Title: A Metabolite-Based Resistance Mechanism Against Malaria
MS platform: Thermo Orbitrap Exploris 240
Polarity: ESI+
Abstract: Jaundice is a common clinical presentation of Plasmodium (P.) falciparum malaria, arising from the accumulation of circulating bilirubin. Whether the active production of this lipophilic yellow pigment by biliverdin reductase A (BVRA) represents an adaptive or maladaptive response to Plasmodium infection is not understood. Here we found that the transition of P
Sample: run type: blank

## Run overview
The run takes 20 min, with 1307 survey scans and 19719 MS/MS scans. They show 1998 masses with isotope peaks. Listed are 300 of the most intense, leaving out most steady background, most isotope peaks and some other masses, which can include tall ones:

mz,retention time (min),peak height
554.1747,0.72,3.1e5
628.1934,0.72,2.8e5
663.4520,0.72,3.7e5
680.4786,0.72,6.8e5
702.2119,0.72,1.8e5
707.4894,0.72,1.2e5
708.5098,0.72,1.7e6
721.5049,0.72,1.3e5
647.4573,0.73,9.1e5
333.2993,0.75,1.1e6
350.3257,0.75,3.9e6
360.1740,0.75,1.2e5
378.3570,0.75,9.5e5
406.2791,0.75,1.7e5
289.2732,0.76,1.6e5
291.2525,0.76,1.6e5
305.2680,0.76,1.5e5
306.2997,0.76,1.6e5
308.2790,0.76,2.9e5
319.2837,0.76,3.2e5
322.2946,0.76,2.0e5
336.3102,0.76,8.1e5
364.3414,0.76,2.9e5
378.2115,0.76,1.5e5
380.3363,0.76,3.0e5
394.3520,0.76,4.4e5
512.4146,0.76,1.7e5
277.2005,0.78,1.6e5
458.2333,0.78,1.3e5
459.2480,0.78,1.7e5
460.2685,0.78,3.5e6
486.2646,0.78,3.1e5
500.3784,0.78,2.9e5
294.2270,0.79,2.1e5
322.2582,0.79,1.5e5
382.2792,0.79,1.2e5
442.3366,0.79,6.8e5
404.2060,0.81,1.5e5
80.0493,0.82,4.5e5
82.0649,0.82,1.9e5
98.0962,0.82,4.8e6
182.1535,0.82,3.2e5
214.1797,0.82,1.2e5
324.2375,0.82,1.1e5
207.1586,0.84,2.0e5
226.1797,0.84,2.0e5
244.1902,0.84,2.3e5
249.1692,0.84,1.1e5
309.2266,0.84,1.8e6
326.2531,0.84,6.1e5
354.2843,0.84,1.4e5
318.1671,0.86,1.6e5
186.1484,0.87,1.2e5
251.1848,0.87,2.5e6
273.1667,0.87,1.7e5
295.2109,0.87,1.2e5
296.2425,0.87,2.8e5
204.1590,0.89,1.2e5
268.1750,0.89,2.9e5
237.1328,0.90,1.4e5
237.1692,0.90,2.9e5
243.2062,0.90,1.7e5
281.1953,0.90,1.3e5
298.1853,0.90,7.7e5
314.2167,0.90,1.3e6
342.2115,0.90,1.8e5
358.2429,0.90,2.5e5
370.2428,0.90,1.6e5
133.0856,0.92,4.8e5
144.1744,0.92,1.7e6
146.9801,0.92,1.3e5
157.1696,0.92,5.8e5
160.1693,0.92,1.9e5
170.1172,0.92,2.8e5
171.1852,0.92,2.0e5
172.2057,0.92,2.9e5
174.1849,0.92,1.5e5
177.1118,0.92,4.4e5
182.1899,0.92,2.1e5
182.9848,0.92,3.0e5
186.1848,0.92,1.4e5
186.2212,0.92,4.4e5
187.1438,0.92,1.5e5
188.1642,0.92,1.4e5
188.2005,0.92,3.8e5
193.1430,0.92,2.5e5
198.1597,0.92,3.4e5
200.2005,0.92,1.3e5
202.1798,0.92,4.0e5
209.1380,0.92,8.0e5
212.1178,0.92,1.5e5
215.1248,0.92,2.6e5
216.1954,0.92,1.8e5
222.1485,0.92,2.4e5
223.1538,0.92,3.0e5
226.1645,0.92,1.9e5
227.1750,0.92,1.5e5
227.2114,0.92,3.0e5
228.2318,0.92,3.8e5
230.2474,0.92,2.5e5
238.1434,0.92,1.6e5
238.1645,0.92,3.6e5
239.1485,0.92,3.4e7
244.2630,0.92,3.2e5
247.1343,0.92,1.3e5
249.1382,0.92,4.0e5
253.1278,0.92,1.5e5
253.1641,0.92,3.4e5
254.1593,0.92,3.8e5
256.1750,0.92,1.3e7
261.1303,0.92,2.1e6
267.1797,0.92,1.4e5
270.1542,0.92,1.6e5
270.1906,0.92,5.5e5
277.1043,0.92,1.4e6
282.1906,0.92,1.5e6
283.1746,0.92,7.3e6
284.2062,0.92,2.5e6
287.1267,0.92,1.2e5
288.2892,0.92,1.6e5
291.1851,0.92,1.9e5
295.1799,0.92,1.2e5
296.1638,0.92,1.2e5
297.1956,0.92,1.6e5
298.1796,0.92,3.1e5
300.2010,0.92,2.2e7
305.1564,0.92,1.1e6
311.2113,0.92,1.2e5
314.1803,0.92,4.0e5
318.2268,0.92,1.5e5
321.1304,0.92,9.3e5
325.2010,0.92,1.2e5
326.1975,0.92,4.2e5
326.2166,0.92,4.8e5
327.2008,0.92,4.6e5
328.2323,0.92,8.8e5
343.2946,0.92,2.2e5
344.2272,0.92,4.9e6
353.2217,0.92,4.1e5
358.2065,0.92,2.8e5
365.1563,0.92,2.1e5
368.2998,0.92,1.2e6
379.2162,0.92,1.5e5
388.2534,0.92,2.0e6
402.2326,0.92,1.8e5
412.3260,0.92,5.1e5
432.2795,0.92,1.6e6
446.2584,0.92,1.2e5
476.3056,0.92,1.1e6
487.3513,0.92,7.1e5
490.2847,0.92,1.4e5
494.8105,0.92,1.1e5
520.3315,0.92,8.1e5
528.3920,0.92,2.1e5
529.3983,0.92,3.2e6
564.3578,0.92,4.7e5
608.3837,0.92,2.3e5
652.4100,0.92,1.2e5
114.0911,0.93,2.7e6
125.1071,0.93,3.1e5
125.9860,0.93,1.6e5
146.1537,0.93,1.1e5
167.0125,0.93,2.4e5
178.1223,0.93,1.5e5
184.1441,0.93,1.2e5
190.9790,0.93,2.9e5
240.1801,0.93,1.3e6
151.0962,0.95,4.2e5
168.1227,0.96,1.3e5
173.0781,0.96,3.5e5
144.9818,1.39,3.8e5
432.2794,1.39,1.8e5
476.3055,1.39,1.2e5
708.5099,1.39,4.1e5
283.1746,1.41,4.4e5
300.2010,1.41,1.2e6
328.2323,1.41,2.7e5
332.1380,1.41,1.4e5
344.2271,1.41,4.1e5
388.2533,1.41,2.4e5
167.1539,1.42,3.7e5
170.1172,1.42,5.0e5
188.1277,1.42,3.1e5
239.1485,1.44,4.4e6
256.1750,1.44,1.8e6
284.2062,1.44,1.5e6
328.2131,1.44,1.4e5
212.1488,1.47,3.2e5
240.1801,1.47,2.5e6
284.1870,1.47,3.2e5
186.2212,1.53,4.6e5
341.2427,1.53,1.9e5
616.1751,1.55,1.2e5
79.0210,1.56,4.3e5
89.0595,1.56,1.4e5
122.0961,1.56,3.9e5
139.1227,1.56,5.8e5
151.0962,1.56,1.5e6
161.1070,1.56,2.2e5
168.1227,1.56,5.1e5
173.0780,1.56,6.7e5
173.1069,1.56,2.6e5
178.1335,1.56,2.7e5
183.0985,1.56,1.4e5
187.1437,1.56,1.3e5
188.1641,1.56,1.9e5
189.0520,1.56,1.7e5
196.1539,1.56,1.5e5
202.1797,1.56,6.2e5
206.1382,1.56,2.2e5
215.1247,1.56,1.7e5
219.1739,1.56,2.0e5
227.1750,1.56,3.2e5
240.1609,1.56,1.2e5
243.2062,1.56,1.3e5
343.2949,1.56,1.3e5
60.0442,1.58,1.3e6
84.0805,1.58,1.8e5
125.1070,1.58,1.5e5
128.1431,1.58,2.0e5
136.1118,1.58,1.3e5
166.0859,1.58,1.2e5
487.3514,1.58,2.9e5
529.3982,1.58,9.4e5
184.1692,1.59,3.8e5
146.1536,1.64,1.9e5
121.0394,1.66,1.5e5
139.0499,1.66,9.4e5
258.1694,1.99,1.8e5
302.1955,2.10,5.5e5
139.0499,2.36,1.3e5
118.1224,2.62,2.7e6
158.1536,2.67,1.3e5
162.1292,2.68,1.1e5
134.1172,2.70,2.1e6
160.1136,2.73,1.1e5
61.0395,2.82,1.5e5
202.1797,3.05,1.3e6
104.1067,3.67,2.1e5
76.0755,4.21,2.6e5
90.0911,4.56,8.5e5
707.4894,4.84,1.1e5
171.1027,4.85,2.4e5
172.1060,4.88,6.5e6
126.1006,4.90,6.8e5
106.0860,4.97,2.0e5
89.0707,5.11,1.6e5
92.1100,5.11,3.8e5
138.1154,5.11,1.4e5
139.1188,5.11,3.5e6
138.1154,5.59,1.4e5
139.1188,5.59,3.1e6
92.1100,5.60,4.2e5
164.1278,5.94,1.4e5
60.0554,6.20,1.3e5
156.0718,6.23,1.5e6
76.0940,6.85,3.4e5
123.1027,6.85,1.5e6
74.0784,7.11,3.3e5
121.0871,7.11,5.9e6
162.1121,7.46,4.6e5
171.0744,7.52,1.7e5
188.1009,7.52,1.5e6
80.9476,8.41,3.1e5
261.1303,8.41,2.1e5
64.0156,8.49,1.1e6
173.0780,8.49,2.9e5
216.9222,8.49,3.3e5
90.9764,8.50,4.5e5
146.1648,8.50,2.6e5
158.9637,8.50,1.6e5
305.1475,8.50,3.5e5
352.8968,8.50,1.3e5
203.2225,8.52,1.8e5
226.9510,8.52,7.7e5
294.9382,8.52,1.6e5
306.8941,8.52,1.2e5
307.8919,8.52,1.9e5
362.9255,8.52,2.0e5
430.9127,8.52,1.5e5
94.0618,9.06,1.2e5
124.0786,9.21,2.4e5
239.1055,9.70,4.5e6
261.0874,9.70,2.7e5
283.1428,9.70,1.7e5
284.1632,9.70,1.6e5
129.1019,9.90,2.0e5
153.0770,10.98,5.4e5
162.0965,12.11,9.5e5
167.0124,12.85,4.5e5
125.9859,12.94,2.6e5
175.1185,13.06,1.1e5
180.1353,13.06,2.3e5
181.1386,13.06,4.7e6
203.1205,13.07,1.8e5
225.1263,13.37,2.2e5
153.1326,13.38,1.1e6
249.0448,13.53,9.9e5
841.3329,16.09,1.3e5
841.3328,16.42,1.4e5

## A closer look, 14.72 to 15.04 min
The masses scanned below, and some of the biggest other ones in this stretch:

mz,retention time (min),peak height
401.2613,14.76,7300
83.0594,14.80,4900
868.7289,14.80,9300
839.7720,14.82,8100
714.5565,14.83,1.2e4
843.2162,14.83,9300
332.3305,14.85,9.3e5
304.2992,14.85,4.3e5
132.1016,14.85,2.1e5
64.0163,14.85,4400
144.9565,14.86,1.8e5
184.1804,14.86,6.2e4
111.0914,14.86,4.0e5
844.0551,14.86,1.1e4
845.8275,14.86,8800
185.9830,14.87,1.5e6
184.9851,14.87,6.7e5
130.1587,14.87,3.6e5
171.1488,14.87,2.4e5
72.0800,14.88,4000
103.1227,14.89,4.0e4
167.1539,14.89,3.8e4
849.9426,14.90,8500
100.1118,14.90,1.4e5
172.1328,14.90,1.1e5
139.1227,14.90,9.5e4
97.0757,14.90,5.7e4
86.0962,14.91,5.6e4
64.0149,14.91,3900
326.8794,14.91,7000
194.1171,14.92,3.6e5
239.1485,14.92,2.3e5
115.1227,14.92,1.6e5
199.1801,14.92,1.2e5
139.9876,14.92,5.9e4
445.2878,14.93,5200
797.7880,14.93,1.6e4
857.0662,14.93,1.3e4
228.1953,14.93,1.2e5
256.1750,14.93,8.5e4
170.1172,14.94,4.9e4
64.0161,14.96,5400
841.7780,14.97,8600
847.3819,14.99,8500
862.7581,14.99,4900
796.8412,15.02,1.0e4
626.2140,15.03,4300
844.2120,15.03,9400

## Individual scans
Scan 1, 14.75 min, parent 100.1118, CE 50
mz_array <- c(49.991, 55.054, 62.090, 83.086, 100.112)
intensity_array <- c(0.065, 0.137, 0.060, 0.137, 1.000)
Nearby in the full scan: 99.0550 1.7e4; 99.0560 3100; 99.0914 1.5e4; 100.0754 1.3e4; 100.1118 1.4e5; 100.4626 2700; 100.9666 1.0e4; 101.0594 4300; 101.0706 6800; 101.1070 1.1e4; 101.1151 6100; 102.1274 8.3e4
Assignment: Ion formula C6H14N+; adduct and structure open. Confidence 1.00.

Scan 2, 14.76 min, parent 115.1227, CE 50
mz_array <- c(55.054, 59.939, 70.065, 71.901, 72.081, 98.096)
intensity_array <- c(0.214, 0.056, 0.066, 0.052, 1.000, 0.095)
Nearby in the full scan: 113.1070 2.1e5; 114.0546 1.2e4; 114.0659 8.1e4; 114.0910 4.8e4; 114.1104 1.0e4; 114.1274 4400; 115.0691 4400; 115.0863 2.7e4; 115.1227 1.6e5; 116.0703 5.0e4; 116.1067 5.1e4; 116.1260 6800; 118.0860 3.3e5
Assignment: Ion C6H15N2+, likely [M+H]+ of C6H14N2; structure open. Confidence 0.74.
Ranked candidates for C6H14N2 [M+H]+:
- 2,4,5-trimethylimidazolidine, CC1NC(C)C(C)N1 (0.05)
- 2-methyl-1,3-diazepane, CC1NCCCCN1 (0.04)
- N'-ethenylbutane-1,4-diamine, C=CNCCCCN (0.04)
- 2-(aziridin-1-yl)-2-methylpropan-1-amine, CC(C)(CN)N1CC1 (0.03)
- other (0.84)

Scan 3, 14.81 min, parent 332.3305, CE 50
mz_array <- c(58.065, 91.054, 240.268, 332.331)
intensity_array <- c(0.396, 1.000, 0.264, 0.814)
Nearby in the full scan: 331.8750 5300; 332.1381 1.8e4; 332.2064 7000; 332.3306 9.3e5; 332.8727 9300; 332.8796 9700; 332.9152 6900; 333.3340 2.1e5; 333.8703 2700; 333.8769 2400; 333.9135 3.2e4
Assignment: Peaks explained: 240.268 C16H34N+, 91.054 C7H7+, 58.065 C3H8N+. Benzyl-dimethyl-tetradecylammonium, CCCCCCCCCCCCCC[N+](C)(C)Cc1ccccc1 or a close isomer (C23H42N, [M]+). Confidence 0.97. Class: Benzene and substituted derivatives.

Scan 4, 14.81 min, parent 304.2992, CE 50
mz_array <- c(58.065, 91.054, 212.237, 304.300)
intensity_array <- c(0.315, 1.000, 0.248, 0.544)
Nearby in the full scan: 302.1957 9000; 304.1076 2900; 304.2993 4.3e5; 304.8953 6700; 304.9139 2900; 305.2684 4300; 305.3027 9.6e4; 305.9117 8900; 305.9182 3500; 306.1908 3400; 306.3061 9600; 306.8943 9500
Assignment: Peaks explained: 212.237 C14H30N+, 91.054 C7H7+, 58.065 C3H8N+. Benzododecinium, CCCCCCCCCCCC[N+](C)(C)Cc1ccccc1 or a close isomer (C21H38N, [M]+). Confidence 0.97. Class: Benzene and substituted derivatives.

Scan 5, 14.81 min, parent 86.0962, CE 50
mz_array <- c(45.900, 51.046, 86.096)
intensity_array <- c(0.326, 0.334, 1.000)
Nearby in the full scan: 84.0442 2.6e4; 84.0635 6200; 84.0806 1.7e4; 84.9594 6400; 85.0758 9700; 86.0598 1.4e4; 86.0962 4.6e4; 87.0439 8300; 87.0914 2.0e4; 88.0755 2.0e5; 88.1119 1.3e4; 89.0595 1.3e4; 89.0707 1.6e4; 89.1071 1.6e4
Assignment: Ion formula C5H12N+; adduct and structure open. This scan alone may not settle the call.

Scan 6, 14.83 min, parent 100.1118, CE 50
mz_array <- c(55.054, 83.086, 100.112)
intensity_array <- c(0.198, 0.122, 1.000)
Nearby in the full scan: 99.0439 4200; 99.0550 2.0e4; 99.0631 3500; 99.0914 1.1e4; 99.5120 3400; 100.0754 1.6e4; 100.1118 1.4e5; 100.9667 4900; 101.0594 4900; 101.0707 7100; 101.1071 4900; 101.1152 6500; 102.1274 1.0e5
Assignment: Ion formula C6H14N+; adduct and structure open. Confidence 1.00.

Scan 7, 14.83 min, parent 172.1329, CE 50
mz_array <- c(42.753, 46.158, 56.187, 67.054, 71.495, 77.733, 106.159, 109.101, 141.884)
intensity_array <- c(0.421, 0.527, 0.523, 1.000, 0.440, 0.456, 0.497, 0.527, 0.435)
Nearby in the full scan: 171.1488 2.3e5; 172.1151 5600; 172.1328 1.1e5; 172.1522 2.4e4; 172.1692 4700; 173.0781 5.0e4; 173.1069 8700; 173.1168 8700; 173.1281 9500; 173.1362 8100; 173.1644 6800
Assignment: Ion formula C9H18NO2+; adduct and structure open. Much of the strong signal is not assigned to this ion.

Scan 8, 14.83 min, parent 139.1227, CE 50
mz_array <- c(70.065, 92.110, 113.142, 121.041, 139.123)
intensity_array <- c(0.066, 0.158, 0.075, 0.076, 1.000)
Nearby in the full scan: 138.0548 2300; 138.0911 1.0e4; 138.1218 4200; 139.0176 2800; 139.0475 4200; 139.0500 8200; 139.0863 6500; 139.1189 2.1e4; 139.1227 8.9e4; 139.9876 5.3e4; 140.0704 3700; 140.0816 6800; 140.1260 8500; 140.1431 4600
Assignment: Ion formula C8H15N2+; adduct and structure open. This scan alone may not settle the call.

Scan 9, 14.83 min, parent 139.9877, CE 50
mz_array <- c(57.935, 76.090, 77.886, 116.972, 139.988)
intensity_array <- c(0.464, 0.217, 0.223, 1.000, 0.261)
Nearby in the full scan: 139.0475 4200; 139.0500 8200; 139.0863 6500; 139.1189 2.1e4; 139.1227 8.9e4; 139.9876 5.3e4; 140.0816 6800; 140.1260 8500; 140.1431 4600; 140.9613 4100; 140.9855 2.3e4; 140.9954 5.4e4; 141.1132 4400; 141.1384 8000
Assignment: Reads as inorganic or metal-containing ion. Confidence 0.65.

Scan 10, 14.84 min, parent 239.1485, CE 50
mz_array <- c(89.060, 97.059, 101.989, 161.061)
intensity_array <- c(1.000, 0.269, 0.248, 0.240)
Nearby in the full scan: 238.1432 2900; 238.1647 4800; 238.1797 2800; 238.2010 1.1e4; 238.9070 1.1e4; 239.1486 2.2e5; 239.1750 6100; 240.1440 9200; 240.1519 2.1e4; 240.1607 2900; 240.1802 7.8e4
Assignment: Ion formula C10H23O6+; adduct and structure open. Confidence 0.94.
Ranked candidates for C10H22O6 [M+H]+:
- pentaethylene glycol, OCCOCCOCCOCCOCCO (0.30)
- other (0.70)

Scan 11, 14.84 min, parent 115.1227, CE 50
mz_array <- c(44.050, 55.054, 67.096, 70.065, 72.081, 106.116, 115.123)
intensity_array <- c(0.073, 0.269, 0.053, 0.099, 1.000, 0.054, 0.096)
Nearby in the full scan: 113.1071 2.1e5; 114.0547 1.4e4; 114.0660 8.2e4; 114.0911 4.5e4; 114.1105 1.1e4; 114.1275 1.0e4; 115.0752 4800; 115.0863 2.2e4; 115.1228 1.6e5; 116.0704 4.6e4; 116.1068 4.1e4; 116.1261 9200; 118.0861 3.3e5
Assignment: Ion C6H15N2+, likely [M+H]+ of C6H14N2; structure open. Confidence 0.74.
Ranked candidates for C6H14N2 [M+H]+:
- 2,4,5-trimethylimidazolidine, CC1NC(C)C(C)N1 (0.05)
- 2-methyl-1,3-diazepane, CC1NCCCCN1 (0.04)
- N'-ethenylbutane-1,4-diamine, C=CNCCCCN (0.04)
- 2-(aziridin-1-yl)-2-methylpropan-1-amine, CC(C)(CN)N1CC1 (0.03)
- other (0.84)

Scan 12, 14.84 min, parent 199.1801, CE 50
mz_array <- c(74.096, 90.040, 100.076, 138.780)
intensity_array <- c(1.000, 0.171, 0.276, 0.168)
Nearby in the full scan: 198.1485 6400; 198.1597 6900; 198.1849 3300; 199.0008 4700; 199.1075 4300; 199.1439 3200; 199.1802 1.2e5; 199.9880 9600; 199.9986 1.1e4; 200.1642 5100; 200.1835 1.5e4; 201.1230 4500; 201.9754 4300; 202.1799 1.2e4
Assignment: Ion C11H23N2O+, likely [M+H]+ of C11H22N2O; structure open. Confidence 0.82. Class: Organic carbonic acids and derivatives.
Ranked candidates for C11H22N2O [M+H]+:
- 3-cyclohexyl-1,1-diethylurea, CCN(CC)C(=O)NC1CCCCC1 (0.27)
- other (0.73)

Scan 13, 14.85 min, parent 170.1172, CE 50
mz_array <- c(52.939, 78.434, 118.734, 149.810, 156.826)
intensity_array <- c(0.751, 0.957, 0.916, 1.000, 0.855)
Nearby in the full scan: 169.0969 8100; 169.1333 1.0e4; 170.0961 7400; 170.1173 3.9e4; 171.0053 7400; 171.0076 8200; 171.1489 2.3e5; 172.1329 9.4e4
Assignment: Best ion formula, uncertain: C9H16NO2+. Much of the strong signal is not assigned to this ion.

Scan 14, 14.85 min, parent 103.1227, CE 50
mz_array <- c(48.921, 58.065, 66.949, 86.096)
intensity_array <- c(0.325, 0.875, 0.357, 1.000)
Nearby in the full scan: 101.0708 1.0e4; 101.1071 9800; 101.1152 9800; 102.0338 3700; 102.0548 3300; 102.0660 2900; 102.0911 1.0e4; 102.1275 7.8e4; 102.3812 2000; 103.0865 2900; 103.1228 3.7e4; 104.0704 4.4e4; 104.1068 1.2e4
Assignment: Assigned product ions: 86.096 C5H12N+, 58.065 C3H8N+. Ion C5H15N2+, likely [M+H]+ of C5H14N2; structure open. Confidence 0.97. Class: Organonitrogen compounds.
Ranked candidates for C5H14N2 [M+H]+:
- Dimethylaminopropylamine, CN(C)CCCN (0.25)
- Cadaverine, NCCCCCN (0.04)
- other (0.71)

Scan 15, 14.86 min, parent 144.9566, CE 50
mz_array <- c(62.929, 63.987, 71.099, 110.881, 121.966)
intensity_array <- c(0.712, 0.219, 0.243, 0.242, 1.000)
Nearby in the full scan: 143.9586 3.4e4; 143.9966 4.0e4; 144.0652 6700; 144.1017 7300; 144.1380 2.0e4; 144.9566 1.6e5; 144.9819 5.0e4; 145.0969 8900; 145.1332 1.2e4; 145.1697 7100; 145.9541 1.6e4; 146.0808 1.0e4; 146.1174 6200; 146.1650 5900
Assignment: Reads as inorganic or metal-containing ion. Confidence 0.65.

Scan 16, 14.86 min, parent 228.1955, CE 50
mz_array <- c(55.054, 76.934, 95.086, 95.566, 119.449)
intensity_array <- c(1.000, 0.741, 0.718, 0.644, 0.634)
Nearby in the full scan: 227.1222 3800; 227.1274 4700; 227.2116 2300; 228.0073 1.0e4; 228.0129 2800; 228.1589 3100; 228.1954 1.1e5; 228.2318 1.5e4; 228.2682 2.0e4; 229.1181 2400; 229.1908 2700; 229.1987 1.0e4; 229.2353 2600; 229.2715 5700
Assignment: Peaks explained: 95.086 C7H11+, 55.054 C4H7+. Ion formula C13H26NO2+; adduct and structure open. Much of the strong signal is not assigned to this ion.

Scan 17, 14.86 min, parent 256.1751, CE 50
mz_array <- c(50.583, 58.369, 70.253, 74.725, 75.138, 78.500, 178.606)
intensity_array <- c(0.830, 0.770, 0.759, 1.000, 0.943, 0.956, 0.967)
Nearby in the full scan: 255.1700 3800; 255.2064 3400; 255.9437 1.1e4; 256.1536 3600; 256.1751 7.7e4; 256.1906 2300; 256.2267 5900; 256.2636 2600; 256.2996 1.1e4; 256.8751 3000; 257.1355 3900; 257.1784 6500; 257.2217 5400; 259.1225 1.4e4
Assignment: Ion formula C10H26NO6+; adduct and structure open. This ion alone may not settle the call. Much of the strong signal is not assigned to this ion.

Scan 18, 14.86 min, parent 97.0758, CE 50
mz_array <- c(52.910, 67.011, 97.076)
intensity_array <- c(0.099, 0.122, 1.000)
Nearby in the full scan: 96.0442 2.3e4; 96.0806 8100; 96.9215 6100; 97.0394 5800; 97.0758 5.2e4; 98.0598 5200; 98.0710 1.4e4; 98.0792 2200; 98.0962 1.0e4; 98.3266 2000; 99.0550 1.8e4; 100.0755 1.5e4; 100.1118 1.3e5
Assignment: Ion formula C5H9N2+; adduct and structure open. This scan alone may not settle the call.

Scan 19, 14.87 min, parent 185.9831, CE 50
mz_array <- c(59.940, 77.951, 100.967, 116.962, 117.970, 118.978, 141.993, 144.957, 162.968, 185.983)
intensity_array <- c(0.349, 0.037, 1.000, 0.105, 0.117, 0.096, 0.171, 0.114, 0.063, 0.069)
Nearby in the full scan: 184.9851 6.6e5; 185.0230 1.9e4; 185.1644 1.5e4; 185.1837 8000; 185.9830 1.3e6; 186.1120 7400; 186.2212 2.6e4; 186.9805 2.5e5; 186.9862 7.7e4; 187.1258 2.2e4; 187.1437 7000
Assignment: Reads as inorganic or metal-containing ion. Confidence 0.80.

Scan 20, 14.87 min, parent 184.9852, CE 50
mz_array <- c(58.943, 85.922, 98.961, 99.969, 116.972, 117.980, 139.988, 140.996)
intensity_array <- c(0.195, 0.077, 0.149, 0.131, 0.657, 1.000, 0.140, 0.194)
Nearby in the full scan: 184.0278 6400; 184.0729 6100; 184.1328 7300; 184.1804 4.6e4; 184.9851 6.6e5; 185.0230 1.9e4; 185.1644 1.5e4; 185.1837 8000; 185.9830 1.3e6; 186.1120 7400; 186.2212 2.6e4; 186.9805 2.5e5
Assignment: Reads as inorganic or metal-containing ion. Confidence 0.80.

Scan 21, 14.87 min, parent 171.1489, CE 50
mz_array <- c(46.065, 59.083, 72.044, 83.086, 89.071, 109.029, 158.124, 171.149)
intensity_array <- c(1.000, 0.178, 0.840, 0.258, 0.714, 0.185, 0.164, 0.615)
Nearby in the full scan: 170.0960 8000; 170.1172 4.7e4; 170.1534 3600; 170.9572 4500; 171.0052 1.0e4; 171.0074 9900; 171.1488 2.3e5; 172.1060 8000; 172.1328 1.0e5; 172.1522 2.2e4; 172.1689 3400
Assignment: [M+H]+ of C9H18N2O, probably 3-Cyclohexyl-1,1-dimethylurea, CN(C)C(=O)NC1CCCCC1. Confidence 0.90. Class: Organic carbonic acids and derivatives.
Ranked candidates for C9H18N2O [M+H]+:
- 3-Cyclohexyl-1,1-dimethylurea, CN(C)C(=O)NC1CCCCC1 (0.90)
- other (0.10)

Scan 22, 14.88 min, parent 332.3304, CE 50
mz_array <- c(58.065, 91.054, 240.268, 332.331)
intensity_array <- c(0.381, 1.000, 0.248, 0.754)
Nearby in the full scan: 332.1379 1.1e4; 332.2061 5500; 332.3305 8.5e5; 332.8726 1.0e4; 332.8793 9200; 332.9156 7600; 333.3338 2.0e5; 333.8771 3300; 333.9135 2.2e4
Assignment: Assigned product ions: 240.268 C16H34N+, 91.054 C7H7+, 58.065 C3H8N+. Ion formula C23H42N+; adduct and structure open. Confidence 1.00. Class: Benzene and substituted derivatives.

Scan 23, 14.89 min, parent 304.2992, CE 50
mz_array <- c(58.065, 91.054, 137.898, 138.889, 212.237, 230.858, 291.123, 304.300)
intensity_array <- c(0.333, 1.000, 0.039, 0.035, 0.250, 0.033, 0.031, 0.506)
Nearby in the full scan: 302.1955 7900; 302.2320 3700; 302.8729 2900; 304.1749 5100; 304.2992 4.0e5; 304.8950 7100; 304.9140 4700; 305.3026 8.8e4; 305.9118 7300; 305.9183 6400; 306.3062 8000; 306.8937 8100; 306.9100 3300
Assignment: Ion formula C21H38N+; adduct and structure open. Confidence 1.00. Class: Benzene and substituted derivatives.

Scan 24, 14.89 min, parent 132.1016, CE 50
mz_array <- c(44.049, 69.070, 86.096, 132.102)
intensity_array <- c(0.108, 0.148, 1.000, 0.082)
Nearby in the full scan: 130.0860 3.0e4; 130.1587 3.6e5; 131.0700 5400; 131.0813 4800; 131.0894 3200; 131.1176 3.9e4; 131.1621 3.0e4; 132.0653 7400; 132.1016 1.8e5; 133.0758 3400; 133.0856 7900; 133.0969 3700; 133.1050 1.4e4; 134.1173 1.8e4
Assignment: Precursor loses CH2O2 to 86.096. Assigned ions: 86.096 C5H12N+, 69.070 C5H9+, 44.049 C2H6N+. [M+H]+ of C6H13NO2; probably Leucine, CC(C)CC(N)C(=O)O or a near isomer. Confidence 0.82. Class: Carboxylic acids and derivatives.

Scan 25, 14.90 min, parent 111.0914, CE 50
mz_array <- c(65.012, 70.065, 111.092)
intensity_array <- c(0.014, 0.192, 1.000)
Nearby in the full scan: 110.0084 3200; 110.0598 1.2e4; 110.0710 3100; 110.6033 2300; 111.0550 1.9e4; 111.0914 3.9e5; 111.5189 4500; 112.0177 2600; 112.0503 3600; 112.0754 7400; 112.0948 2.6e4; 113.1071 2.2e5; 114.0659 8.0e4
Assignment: Ion formula C6H11N2+; adduct and structure open. This scan alone may not settle the call. Confidence 0.97.

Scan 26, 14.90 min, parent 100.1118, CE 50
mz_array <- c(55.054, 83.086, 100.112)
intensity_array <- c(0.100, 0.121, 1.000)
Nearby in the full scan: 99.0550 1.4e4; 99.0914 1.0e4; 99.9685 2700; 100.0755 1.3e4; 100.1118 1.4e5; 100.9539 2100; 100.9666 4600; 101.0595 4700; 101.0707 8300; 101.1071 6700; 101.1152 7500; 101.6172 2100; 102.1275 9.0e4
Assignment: Ion formula C6H14N+; adduct and structure open. Confidence 1.00.

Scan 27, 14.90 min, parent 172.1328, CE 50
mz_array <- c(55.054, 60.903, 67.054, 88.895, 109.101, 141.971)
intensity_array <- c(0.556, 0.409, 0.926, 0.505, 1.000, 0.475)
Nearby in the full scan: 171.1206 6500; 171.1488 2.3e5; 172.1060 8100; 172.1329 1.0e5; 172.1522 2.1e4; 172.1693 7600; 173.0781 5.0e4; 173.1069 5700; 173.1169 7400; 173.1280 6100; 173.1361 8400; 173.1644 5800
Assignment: Ion formula C9H18NO2+; adduct and structure open. Confidence 1.00.

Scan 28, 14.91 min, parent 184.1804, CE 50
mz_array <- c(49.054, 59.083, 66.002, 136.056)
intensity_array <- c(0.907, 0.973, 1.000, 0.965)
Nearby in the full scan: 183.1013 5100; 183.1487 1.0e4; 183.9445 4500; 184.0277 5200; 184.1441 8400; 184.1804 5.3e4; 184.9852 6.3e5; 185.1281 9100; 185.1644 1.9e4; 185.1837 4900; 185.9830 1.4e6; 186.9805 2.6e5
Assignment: Ion formula C10H22N3+; adduct and structure open. This scan alone may not settle the call. Much of the strong signal is not assigned to this ion.

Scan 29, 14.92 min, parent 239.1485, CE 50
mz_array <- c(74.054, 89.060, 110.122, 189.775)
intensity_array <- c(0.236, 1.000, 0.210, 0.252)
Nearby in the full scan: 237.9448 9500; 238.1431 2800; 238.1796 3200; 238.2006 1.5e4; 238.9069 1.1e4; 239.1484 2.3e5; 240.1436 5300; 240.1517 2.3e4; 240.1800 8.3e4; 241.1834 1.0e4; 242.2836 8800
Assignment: Ion formula C10H23O6+; adduct and structure open. Confidence 0.94.
Ranked candidates for C10H22O6 [M+H]+:
- pentaethylene glycol, OCCOCCOCCOCCOCCO (0.30)
- other (0.70)

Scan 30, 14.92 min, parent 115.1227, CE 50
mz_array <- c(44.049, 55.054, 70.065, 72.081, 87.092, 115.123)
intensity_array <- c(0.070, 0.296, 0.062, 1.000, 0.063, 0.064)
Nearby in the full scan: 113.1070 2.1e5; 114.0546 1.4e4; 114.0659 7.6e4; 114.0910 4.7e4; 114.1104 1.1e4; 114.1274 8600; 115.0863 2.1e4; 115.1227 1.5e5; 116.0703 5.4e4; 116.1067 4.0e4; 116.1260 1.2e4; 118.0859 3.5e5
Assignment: Assigned ions: 72.081 C4H10N+, 55.054 C4H7+, 44.049 C2H6N+. Ion C6H15N2+, likely [M+H]+ of C6H14N2; structure open. Confidence 0.74.
Ranked candidates for C6H14N2 [M+H]+:
- 2,4,5-trimethylimidazolidine, CC1NC(C)C(C)N1 (0.05)
- 2-methyl-1,3-diazepane, CC1NCCCCN1 (0.04)
- N'-ethenylbutane-1,4-diamine, C=CNCCCCN (0.04)
- 2-(aziridin-1-yl)-2-methylpropan-1-amine, CC(C)(CN)N1CC1 (0.03)
- other (0.84)

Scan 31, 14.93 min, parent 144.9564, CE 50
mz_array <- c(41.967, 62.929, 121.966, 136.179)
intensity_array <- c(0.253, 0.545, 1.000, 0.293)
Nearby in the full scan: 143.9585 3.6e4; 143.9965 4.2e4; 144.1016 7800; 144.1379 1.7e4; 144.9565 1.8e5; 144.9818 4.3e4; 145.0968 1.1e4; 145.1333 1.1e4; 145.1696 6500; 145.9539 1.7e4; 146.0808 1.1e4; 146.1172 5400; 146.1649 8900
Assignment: Reads as inorganic or metal-containing ion. Confidence 0.65.

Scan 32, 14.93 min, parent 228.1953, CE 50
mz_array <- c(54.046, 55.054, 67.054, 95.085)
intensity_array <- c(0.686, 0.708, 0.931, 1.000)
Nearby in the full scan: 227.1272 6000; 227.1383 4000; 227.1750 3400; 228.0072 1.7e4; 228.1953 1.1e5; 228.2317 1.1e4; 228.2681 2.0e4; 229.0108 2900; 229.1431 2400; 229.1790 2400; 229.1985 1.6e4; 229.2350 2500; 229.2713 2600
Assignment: Peaks explained: 95.085 C7H11+, 67.054 C5H7+, 55.054 C4H7+. Ion formula C13H26NO2+; adduct and structure open. Confidence 0.99.

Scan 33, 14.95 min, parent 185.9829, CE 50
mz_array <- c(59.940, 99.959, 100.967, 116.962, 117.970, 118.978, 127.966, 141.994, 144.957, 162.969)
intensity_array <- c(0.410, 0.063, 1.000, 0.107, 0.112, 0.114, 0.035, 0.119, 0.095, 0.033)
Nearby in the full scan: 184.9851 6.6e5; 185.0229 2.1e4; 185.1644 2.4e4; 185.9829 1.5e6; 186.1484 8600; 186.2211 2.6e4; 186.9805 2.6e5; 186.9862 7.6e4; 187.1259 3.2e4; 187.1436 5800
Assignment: Reads as inorganic or metal-containing ion. Confidence 0.80.

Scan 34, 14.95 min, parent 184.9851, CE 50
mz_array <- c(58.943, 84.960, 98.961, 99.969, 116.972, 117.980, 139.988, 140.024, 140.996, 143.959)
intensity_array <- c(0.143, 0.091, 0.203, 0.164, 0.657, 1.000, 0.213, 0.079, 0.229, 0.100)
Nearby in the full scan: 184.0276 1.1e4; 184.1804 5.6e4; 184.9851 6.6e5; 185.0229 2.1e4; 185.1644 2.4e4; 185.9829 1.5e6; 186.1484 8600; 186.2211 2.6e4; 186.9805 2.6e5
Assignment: Reads as inorganic or metal-containing ion. Confidence 0.80.

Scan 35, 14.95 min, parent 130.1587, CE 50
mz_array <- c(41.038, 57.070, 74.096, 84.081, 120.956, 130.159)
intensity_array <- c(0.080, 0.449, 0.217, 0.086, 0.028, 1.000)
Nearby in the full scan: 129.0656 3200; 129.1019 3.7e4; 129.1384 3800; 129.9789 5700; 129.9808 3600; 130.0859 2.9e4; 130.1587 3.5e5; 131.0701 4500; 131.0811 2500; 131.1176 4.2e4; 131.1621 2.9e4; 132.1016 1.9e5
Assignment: Ion formula C8H20N+; adduct and structure open. Confidence 1.00. Class: Organonitrogen compounds.

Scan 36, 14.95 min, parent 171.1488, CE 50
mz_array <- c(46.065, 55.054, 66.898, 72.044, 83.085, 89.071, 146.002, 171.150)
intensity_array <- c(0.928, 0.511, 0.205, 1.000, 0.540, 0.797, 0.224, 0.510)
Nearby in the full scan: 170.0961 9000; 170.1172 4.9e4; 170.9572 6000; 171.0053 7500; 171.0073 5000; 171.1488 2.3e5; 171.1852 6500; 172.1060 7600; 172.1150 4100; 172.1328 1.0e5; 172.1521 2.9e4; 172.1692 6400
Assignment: C9H18N2O, seen as [M+H]+; assigned to 3-Cyclohexyl-1,1-dimethylurea, CN(C)C(=O)NC1CCCCC1. Confidence 0.92. Class: Organic carbonic acids and derivatives.
Ranked candidates for C9H18N2O [M+H]+:
- 3-Cyclohexyl-1,1-dimethylurea, CN(C)C(=O)NC1CCCCC1 (0.92)
- other (0.08)

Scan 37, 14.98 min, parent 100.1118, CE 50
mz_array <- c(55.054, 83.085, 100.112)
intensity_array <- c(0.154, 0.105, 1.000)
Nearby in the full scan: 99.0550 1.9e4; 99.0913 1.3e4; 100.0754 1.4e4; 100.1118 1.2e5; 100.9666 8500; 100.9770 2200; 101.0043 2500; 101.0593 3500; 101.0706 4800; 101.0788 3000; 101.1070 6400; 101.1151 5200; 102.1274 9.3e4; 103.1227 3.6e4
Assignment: Ion formula C6H14N+; adduct and structure open. Confidence 1.00.

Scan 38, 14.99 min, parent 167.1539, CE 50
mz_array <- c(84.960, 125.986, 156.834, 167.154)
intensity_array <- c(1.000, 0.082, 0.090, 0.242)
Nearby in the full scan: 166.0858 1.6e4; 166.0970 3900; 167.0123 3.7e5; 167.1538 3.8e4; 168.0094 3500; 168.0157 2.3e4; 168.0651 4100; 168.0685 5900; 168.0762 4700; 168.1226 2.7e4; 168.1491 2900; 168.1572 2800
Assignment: Reads as inorganic or metal-containing ion. This scan alone may not settle the call. Confidence 0.78. The spectrum may be mixed.

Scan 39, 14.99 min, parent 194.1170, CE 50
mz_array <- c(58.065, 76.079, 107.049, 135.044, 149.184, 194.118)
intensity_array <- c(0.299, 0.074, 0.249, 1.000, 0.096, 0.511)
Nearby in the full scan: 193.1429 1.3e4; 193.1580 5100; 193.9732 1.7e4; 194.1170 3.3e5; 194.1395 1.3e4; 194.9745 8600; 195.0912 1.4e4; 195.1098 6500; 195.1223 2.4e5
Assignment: Precursor loses C3H9N to 135.044.

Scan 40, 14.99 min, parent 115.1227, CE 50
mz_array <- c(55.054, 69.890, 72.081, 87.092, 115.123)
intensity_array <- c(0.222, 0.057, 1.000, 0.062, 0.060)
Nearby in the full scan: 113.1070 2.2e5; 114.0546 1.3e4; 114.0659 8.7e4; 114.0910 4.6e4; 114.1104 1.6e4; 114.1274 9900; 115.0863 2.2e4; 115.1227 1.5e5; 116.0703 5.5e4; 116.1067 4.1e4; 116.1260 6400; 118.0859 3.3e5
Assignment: Ion C6H15N2+, likely [M+H]+ of C6H14N2; structure open. Confidence 0.74.
Ranked candidates for C6H14N2 [M+H]+:
- 2,4,5-trimethylimidazolidine, CC1NC(C)C(C)N1 (0.05)
- 2-methyl-1,3-diazepane, CC1NCCCCN1 (0.04)
- N'-ethenylbutane-1,4-diamine, C=CNCCCCN (0.04)
- 2-(aziridin-1-yl)-2-methylpropan-1-amine, CC(C)(CN)N1CC1 (0.03)
- other (0.84)

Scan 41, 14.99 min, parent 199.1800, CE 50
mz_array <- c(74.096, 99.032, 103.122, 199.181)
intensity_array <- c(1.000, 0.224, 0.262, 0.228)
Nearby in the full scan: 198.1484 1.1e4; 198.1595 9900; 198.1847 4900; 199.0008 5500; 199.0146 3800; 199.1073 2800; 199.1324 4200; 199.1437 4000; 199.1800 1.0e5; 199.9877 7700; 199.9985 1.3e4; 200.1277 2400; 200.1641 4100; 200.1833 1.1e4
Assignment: Assigned product ions: 103.122 C5H15N2+, 74.096 C4H12N+. Best ion formula, uncertain: C11H23N2O+. Confidence 0.59.

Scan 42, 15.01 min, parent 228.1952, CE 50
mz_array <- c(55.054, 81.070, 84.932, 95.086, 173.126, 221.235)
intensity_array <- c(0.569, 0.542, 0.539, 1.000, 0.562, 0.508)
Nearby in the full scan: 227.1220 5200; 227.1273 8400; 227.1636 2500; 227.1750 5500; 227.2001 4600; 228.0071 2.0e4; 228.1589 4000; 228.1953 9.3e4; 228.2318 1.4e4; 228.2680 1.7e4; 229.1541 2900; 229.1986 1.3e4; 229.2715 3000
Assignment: Assigned ions: 95.086 C7H11+, 81.070 C6H9+, 55.054 C4H7+. Ion formula C13H26NO2+; adduct and structure open. Confidence 0.99.
Ranked candidates for C13H22O2 [M+NH4]+:
- Neryl propionate, CCC(=O)OCC=C(C)CCC=C(C)C (0.27)
- other (0.73)

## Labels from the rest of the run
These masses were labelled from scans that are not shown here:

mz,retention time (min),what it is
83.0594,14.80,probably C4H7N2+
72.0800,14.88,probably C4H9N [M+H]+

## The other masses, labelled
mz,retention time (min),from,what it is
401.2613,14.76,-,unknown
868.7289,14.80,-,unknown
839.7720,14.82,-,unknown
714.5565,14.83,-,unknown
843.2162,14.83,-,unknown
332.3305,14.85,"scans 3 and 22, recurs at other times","Benzyl-dimethyl-tetradecylammonium or an isomer, C23H42N [M]+, usually a lab contaminant (perhaps background, or a peak's tail)"
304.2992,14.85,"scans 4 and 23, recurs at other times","Benzododecinium or an isomer, C21H38N [M]+, usually a lab contaminant (perhaps background, or a peak's tail)"
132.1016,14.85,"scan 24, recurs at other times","likely Leucine or an isomer, C6H13NO2 [M+H]+ (perhaps background, or a peak's tail)"
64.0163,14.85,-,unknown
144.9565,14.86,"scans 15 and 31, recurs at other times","probably an inorganic or metal-containing ion (perhaps background, or a peak's tail)"
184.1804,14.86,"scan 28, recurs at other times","probably C10H22N3+ (the spectrum may be mixed) (perhaps background, or a peak's tail)"
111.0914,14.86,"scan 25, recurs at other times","probably C6H11N2+ (perhaps background, or a peak's tail)"
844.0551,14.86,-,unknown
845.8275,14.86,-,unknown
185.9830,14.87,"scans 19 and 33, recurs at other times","probably an inorganic or metal-containing ion (perhaps background, or a peak's tail)"
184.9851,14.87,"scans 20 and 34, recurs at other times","probably an inorganic or metal-containing ion (perhaps background, or a peak's tail)"
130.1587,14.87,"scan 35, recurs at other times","C8H20N+ (perhaps background, or a peak's tail)"
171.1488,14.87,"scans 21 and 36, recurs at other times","likely 3-Cyclohexyl-1,1-dimethylurea, C9H18N2O [M+H]+ (perhaps background, or a peak's tail)"
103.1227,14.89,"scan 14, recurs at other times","probably C5H14N2 [M+H]+ (perhaps background, or a peak's tail)"
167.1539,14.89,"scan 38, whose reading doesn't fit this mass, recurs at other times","unknown (perhaps background, or a peak's tail)"
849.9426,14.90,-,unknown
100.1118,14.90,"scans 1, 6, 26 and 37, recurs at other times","C6H14N+ (perhaps background, or a peak's tail)"
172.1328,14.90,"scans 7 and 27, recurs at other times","probably C9H18NO2+ (the spectrum may be mixed) (perhaps background, or a peak's tail)"
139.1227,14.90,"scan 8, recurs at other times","probably C8H15N2+ (perhaps background, or a peak's tail)"
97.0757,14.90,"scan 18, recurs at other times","probably C5H9N2+ (perhaps background, or a peak's tail)"
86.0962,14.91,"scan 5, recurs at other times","probably C5H12N+ (perhaps background, or a peak's tail)"
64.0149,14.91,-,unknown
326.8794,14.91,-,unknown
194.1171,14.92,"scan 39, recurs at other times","unknown (perhaps background, or a peak's tail)"
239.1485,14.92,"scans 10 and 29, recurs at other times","C10H23O6+ (perhaps background, or a peak's tail)"
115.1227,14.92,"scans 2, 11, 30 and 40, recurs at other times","probably C6H14N2 [M+H]+ (perhaps background, or a peak's tail)"
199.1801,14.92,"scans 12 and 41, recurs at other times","probably C11H22N2O [M+H]+ (perhaps background, or a peak's tail)"
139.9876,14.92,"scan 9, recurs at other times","probably an inorganic or metal-containing ion (perhaps background, or a peak's tail)"
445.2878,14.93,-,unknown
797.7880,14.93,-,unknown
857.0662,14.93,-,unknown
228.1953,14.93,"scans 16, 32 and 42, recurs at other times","probably C13H26NO2+ (the spectrum may be mixed) (perhaps background, or a peak's tail)"
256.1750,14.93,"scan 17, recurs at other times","probably C10H26NO6+ (the spectrum may be mixed) (perhaps background, or a peak's tail)"
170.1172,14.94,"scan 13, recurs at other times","tentatively C9H16NO2+ (the spectrum may be mixed) (perhaps background, or a peak's tail)"
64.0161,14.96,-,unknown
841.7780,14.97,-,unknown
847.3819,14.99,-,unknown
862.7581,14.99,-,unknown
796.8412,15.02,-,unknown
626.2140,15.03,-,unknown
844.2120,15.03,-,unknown